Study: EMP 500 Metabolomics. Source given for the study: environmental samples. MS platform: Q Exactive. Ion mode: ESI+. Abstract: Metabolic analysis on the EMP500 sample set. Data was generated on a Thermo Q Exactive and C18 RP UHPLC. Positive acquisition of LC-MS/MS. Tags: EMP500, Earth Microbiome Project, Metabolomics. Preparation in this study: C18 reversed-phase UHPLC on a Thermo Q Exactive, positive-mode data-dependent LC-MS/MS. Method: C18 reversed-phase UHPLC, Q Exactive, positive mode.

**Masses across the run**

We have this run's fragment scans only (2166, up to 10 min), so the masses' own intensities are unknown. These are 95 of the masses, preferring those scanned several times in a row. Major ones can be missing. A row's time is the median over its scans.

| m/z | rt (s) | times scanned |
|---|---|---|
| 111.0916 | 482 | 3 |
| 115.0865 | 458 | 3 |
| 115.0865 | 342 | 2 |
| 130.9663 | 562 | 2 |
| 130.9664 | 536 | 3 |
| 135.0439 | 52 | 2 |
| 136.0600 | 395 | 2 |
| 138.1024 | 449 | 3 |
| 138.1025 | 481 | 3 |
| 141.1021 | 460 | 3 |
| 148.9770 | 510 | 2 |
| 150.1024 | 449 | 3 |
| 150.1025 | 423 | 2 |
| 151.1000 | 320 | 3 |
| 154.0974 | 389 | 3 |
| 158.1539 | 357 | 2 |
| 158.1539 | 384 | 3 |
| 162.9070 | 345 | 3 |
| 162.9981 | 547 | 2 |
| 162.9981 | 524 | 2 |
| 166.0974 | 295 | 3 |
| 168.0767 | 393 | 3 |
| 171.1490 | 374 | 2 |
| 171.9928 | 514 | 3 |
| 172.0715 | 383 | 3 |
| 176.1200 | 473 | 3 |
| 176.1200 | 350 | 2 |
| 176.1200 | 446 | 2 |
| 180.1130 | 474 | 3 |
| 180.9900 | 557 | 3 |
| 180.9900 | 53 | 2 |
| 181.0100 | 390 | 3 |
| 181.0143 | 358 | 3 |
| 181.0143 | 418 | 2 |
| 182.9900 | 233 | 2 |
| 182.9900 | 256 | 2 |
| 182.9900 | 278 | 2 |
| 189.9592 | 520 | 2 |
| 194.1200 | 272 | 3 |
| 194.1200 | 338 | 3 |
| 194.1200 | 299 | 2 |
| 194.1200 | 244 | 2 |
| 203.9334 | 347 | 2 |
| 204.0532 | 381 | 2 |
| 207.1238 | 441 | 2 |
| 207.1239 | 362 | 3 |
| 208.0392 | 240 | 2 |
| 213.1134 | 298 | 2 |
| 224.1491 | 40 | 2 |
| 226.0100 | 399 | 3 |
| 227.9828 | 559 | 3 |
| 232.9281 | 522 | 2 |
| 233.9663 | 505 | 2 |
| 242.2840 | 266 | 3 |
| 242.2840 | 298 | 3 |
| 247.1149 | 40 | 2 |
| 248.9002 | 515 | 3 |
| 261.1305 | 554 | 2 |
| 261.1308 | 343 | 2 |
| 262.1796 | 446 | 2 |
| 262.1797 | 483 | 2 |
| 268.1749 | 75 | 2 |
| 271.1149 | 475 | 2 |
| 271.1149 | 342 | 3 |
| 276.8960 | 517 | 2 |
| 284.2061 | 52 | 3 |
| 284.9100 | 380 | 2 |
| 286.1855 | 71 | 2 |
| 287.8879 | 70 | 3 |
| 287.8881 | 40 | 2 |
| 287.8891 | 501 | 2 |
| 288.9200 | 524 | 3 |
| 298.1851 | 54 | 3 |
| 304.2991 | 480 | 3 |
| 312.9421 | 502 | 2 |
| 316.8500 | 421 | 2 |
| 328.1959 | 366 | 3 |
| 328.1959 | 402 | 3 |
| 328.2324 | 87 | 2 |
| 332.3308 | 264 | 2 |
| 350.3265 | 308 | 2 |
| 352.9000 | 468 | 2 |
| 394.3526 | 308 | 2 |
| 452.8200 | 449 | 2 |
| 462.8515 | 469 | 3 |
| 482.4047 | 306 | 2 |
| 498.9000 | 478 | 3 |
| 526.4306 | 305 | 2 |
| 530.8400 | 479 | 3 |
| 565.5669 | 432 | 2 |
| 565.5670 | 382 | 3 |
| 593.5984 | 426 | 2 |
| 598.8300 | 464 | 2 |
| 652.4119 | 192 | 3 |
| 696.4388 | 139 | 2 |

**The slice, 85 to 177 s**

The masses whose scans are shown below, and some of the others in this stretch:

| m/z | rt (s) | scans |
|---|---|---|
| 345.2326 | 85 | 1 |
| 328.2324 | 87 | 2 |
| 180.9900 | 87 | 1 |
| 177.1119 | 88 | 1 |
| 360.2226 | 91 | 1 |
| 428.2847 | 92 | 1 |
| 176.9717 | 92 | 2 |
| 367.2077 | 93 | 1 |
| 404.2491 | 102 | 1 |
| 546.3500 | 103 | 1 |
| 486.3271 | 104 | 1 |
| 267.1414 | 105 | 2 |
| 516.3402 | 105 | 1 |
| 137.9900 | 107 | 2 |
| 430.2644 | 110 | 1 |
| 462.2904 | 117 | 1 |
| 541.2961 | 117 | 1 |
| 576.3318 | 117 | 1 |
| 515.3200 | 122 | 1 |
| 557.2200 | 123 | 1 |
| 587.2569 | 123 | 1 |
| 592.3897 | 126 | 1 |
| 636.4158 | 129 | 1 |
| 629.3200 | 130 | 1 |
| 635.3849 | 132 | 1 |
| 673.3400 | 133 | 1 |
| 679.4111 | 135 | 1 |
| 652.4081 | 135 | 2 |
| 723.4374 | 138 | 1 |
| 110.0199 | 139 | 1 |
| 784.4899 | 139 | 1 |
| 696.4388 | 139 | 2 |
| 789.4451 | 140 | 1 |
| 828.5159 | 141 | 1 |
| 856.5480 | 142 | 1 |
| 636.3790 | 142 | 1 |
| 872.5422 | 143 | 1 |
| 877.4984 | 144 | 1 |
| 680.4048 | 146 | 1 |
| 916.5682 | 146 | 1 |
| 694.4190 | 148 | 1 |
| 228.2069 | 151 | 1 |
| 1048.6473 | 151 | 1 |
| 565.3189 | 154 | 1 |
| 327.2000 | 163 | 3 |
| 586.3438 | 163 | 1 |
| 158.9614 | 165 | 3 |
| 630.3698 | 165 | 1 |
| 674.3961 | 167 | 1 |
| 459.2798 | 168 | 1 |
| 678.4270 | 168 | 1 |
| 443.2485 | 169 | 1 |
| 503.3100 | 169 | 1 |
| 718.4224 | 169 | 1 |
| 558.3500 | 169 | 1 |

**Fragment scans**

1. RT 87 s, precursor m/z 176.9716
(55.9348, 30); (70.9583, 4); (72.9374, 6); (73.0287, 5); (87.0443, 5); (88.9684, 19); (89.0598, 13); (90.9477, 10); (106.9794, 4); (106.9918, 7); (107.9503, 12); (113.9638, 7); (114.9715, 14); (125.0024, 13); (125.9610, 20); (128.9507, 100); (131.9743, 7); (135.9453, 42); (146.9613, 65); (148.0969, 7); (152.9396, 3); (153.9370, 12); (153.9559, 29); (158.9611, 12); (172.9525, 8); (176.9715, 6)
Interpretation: Likely inorganic or metal-containing ion. (p = 0.80)

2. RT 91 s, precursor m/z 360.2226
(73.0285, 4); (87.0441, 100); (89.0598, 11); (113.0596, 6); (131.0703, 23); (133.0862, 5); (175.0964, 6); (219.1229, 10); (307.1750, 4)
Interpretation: Best ion formula, uncertain: C14H34NO9+. This ion alone may not settle the call. (p = 0.83).
Fragment ions:
- m/z 175.0964 C8H15O4+
- m/z 131.0703 C6H11O3+
- m/z 113.0596 C6H9O2+
- m/z 89.0598 C4H9O2+
- m/z 87.0441 C4H7O2+

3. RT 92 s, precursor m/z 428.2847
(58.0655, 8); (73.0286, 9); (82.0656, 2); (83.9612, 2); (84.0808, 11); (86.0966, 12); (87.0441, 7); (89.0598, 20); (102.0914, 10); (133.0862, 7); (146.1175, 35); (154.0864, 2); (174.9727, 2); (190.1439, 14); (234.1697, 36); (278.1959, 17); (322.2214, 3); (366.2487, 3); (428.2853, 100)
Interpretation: Best ion formula, uncertain: C19H42NO9+. This spectrum alone may not be enough to confirm it. (p = 0.60).
Fragment ions:
- m/z 428.2853 precursor
- m/z 366.2487 C17H36NO7+ (C2H6O2 lost)
- m/z 322.2214 C15H32NO6+
- m/z 278.1959 C13H28NO5+
- m/z 234.1697 C11H24NO4+
- m/z 190.1439 C9H20NO3+
- m/z 154.0864 C8H12NO2+
- m/z 89.0598 C4H9O2+
- m/z 87.0441 C4H7O2+
- m/z 73.0286 C3H5O2+

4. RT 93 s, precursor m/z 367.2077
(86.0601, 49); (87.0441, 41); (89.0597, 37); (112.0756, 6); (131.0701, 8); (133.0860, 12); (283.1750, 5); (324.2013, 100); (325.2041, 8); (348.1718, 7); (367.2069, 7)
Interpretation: Tentative formulas, best first: C15H31N2O8+ 0.17. Mass differences fit HNCO to 324.2013. Fragments with one fitting formula: 89.0597 C4H9O2+, 87.0441 C4H7O2+, 86.0601 C4H8NO+. Commonly read as 89.0597 (polyethylene glycol unit), though other structures fit.

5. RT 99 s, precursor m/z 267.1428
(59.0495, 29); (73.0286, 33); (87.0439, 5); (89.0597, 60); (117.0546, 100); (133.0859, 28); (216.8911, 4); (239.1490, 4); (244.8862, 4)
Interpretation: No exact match. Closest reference: 2,5,8,11,14-Pentaoxahexadecan-16-ol, COCCOCCOCCOCCOCCO ([M+H]+ 253.1646), shifted by +13.9793 (+O -H2). (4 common, 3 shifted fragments) Formula C11H22O7, [M+H]+. The formula is firmer than the structure.
Fragment ions:
- m/z 117.0546 C5H9O3+
- m/z 89.0597 C4H9O2+
- m/z 87.0439 C4H7O2+
- m/z 73.0286 C3H5O2+
- m/z 59.0495 C3H7O+

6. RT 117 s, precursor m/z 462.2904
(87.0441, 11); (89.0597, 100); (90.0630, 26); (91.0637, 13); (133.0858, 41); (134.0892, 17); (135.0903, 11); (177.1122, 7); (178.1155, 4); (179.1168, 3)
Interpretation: Ion C19H44NO11+, likely [M+NH4]+ of C19H40O11; structure open. (p = 0.92).
Candidates for C19H40O11 [M+NH4]+, with the chance of each:
- COC(O)COCCOCCOCCOCCOCCOCCOCCOCCO, p=41%
- OCCOCCOCCOCCOCCOCCOCCOCCOCCOCO, p=14%
- something else, p=45%
Fragment ions:
- m/z 177.1122 C8H17O4+
- m/z 89.0597 C4H9O2+
- m/z 87.0441 C4H7O2+

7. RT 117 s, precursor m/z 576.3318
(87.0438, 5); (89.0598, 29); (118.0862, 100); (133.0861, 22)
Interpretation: Tentative formulas, best first: C28H51NO9P+ 0.10. Fragments with one fitting formula: 118.0862 C5H12NO2+, 89.0598 C4H9O2+. Commonly read as 89.0598 (polyethylene glycol unit), though other structures fit.

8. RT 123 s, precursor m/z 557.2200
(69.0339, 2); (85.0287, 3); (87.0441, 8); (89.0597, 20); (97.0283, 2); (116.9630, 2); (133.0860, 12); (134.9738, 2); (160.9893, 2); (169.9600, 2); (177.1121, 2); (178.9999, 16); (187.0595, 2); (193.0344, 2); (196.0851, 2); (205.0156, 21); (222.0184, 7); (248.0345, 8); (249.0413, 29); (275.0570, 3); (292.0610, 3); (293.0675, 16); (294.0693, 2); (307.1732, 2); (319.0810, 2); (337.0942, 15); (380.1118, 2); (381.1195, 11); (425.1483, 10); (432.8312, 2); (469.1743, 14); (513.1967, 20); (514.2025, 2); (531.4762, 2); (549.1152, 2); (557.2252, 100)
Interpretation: Fragments with one fitting formula: 89.0597 C4H9O2+, 87.0441 C4H7O2+, 85.0287 C4H5O2+, 69.0339 C4H5O+. Commonly read as 89.0597 (polyethylene glycol unit), though other structures fit.

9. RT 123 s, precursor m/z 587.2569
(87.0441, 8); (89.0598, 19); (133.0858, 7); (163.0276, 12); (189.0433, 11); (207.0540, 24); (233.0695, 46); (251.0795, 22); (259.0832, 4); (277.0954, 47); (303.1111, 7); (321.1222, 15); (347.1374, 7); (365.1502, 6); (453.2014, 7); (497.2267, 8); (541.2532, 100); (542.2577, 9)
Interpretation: Mass differences fit CH2O2 to 541.2532. Fragments with one fitting formula: 89.0598 C4H9O2+, 87.0441 C4H7O2+. Commonly read as 89.0598 (polyethylene glycol unit), though other structures fit.

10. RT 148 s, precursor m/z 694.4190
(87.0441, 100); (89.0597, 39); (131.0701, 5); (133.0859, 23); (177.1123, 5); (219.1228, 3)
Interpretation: Ion C30H64NO16+, likely [M+NH4]+ of C30H60O16; structure open. (p = 0.98).
Candidates for C30H60O16 [M+NH4]+, with the chance of each:
- CC(=O)OCCOCCOCCOCCOCCOCCOCCOCCOCCOCCOCCOCCOCCOCCO (in silico), p=18%
- something else, p=82%
Fragment ions:
- m/z 177.1123 C8H17O4+
- m/z 131.0701 C6H11O3+
- m/z 89.0597 C4H9O2+
- m/z 87.0441 C4H7O2+

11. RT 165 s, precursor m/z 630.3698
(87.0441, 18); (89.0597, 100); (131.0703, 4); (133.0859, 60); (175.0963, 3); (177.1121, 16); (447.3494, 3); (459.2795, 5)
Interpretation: The ion is C26H57NNaO14+. This ion alone may not settle the call. (p = 0.93).
Fragment ions:
- m/z 459.2795 C20H43O11+
- m/z 177.1121 C8H17O4+
- m/z 131.0703 C6H11O3+
- m/z 89.0597 C4H9O2+
- m/z 87.0441 C4H7O2+

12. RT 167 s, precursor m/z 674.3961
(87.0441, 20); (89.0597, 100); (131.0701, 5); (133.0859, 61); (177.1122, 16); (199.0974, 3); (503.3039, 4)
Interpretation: Best ion formula, uncertain: C28H61NNaO15+. This ion alone may not settle the call. (p = 0.84).
Fragment ions:
- m/z 177.1122 C8H17O4+
- m/z 131.0701 C6H11O3+
- m/z 89.0597 C4H9O2+
- m/z 87.0441 C4H7O2+

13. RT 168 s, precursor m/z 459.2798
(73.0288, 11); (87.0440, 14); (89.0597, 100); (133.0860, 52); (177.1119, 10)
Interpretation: [M+H]+ of C20H42O11; best candidate, uncertain: decaethylene glycol, OCCOCCOCCOCCOCCOCCOCCOCCOCCOCCO. (p = 0.67).
Candidates for C20H42O11 [M+H]+, with the chance of each:
- decaethylene glycol, OCCOCCOCCOCCOCCOCCOCCOCCOCCOCCO, p=67%
- something else, p=33%
Fragment ions:
- m/z 177.1119 C8H17O4+
- m/z 89.0597 C4H9O2+
- m/z 87.0440 C4H7O2+
- m/z 73.0288 C3H5O2+

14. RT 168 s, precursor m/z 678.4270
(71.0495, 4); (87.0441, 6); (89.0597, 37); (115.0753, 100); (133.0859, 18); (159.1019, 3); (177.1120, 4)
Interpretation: Ion C30H64NO15+, likely [M+NH4]+ of C30H60O15; structure open. (p = 0.99).
Candidates for C30H60O15 [M+NH4]+, with the chance of each:
- CCCC(=O)OCCOCCOCCOCCOCCOCCOCCOCCOCCOCCOCCOCCOCCO (in silico), p=14%
- C=COCCOCCOCCOCCOCCOCCOCCOCCOCCOCCOCCOCCOCCOCCO, p=11%
- CC(C)C(=O)OCCOCCOCCOCCOCCOCCOCCOCCOCCOCCOCCOCCOCCO (in silico), p=4%
- something else, p=71%
Fragment ions:
- m/z 115.0753 C6H11O2+
- m/z 89.0597 C4H9O2+
- m/z 87.0441 C4H7O2+

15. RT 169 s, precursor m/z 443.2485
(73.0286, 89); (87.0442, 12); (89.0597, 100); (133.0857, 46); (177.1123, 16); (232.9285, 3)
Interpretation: Ion C19H39O11+, likely [M+H]+ of C19H38O11; structure open. (p = 0.76).
Candidates for C19H38O11 [M+H]+, with the chance of each:
- O=COCCOCCOCCOCCOCCOCCOCCOCCOCCO (in silico), p=17%
- O=C(O)CCOCCOCCOCCOCCOCCOCCOCCOCCO, p=5%
- something else, p=78%
Fragment ions:
- m/z 177.1123 C8H17O4+
- m/z 89.0597 C4H9O2+
- m/z 87.0442 C4H7O2+
- m/z 73.0286 C3H5O2+

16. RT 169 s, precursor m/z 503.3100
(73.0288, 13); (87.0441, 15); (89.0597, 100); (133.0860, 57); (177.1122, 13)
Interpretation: Tentative formulas, best first: C28H43N2O6+ 0.15. Fragments with one fitting formula: 89.0597 C4H9O2+, 87.0441 C4H7O2+, 73.0288 C3H5O2+. Commonly read as 89.0597 (polyethylene glycol unit), though other structures fit.

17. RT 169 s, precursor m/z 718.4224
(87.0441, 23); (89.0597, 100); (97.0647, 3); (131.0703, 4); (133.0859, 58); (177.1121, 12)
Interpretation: Fragments with one fitting formula: 89.0597 C4H9O2+, 87.0441 C4H7O2+. Commonly read as 89.0597 (polyethylene glycol unit), though other structures fit.

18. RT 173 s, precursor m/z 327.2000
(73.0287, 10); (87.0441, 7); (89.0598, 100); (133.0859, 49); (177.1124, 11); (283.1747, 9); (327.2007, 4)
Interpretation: Likely heptaethylene glycol, OCCOCCOCCOCCOCCOCCOCCO (C14H30O8, [M+H]+). (p = 0.74).
Candidates for C14H30O8 [M+H]+, with the chance of each:
- heptaethylene glycol, OCCOCCOCCOCCOCCOCCOCCO, p=74%
- something else, p=26%
Fragment ions:
- m/z 327.2007 precursor
- m/z 283.1747 C12H27O7+ (C2H4O lost)
- m/z 177.1124 C8H17O4+
- m/z 89.0598 C4H9O2+
- m/z 87.0441 C4H7O2+
- m/z 73.0287 C3H5O2+

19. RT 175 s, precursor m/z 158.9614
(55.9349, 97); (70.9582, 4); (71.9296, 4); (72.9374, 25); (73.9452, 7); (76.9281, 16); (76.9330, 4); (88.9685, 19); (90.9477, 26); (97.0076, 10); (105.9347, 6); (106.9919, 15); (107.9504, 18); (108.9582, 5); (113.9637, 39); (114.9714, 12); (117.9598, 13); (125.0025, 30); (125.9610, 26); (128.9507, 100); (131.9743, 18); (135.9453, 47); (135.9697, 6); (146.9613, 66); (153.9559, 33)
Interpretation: Likely salt cluster ion. (p = 0.80)

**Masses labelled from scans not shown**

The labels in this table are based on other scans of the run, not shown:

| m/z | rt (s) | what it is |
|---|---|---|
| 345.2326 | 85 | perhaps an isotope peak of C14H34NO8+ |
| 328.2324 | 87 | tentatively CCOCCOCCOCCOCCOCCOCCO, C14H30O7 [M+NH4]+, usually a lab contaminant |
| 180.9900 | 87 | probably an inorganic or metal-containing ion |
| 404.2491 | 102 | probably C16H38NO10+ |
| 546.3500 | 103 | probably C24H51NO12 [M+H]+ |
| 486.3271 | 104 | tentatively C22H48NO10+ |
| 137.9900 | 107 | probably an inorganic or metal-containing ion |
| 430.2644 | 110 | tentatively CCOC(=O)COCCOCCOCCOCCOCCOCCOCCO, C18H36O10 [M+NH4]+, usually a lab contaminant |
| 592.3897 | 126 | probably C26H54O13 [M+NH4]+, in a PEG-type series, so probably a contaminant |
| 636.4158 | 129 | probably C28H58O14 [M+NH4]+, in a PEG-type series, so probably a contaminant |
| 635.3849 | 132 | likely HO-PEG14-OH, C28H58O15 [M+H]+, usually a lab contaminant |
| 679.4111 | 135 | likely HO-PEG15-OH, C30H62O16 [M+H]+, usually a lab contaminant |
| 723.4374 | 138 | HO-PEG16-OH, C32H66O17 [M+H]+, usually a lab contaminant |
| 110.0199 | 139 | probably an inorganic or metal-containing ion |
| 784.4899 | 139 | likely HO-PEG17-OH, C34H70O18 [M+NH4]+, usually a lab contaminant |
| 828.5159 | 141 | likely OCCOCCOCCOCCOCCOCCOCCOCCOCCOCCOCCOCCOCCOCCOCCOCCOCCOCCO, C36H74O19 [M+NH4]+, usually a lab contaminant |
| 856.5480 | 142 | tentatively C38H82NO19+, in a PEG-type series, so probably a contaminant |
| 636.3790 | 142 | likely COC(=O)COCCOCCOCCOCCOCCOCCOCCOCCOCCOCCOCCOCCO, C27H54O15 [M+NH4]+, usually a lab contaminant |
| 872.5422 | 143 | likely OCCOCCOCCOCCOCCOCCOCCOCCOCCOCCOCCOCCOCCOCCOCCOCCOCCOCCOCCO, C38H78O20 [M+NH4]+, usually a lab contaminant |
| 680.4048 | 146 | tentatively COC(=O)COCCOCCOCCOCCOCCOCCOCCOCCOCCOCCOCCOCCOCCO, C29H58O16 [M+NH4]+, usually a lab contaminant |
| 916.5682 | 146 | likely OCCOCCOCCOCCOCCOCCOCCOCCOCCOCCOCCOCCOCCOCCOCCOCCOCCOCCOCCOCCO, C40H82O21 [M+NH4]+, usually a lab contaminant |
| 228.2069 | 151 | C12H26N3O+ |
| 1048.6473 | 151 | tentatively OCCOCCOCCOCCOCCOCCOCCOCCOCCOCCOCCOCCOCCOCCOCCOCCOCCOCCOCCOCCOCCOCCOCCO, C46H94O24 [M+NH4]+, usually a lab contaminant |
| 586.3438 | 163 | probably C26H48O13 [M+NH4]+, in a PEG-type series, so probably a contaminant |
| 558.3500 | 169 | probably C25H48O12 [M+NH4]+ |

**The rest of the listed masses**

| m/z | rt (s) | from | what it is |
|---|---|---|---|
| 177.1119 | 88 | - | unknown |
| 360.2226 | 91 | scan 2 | tentatively C14H34NO9+ |
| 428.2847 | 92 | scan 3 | tentatively C19H42NO9+ |
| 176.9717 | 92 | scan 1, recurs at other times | probably an inorganic or metal-containing ion (perhaps background, or a peak's tail) |
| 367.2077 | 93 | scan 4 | unknown |
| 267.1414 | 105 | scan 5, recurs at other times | probably C11H22O7 [M+H]+ (perhaps background, or a peak's tail) |
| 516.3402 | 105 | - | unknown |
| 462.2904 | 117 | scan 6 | probably C19H40O11 [M+NH4]+ |
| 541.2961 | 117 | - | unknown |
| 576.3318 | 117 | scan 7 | unknown |
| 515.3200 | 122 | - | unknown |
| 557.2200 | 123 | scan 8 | unknown |
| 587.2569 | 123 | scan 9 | unknown |
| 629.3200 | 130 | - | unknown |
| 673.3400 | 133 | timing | probably [M+K]+ of the molecule that gives 635.3849 (likely HO-PEG14-OH), usually a lab contaminant |
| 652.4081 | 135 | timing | probably [M+NH4]+ of the molecule that gives 635.3849 (likely HO-PEG14-OH), usually a lab contaminant |
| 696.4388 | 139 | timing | probably [M+NH4]+ of the molecule that gives 679.4111 (likely HO-PEG15-OH), usually a lab contaminant |
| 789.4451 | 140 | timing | probably [M+Na]+ of the molecule that gives 784.4899 (likely HO-PEG17-OH), usually a lab contaminant |
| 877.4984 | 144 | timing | probably [M+Na]+ of the molecule that gives 872.5422 (C38H78O20), usually a lab contaminant |
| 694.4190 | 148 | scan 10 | probably C30H60O16 [M+NH4]+ |
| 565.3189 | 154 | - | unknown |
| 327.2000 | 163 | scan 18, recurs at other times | likely heptaethylene glycol, C14H30O8 [M+H]+, usually a lab contaminant (perhaps background, or a peak's tail) |
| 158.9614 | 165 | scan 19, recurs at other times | probably a salt cluster ion (perhaps background, or a peak's tail) |
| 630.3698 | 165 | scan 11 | probably C26H57NNaO14+, in a PEG-type series, so probably a contaminant |
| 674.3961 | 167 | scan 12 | tentatively C28H61NNaO15+, in a PEG-type series, so probably a contaminant |
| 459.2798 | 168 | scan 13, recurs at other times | tentatively decaethylene glycol, C20H42O11 [M+H]+, usually a lab contaminant (perhaps background, or a peak's tail) |
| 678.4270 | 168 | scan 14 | probably C30H60O15 [M+NH4]+ |
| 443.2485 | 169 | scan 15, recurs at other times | probably C19H38O11 [M+H]+ (perhaps background, or a peak's tail) |
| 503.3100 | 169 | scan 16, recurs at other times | unknown (perhaps background, or a peak's tail) |
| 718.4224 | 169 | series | likely a PEG-type polymer or detergent, in a series with steps of C2H4O |

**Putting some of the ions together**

- At 132 s, 3 masses probably come from one molecule, likely HO-PEG14-OH (C28H58O15), usually a lab contaminant: 635.3849 [M+H]+, 652.4081 [M+NH4]+ and 673.3400 [M+K]+.
- At 135 s, 2 masses probably come from one molecule, likely HO-PEG15-OH (C30H62O16), usually a lab contaminant: 679.4111 [M+H]+ and 696.4388 [M+NH4]+.
- At 139 s, 2 masses probably come from one molecule, likely HO-PEG17-OH (C34H70O18), usually a lab contaminant: 784.4899 [M+NH4]+ and 789.4451 [M+Na]+.
- At 143 s, 2 masses probably come from one molecule, likely OCCOCCOCCOCCOCCOCCOCCOCCOCCOCCOCCOCCOCCOCCOCCOCCOCCOCCOCCO (C38H78O20), usually a lab contaminant: 872.5422 [M+NH4]+ and 877.4984 [M+Na]+.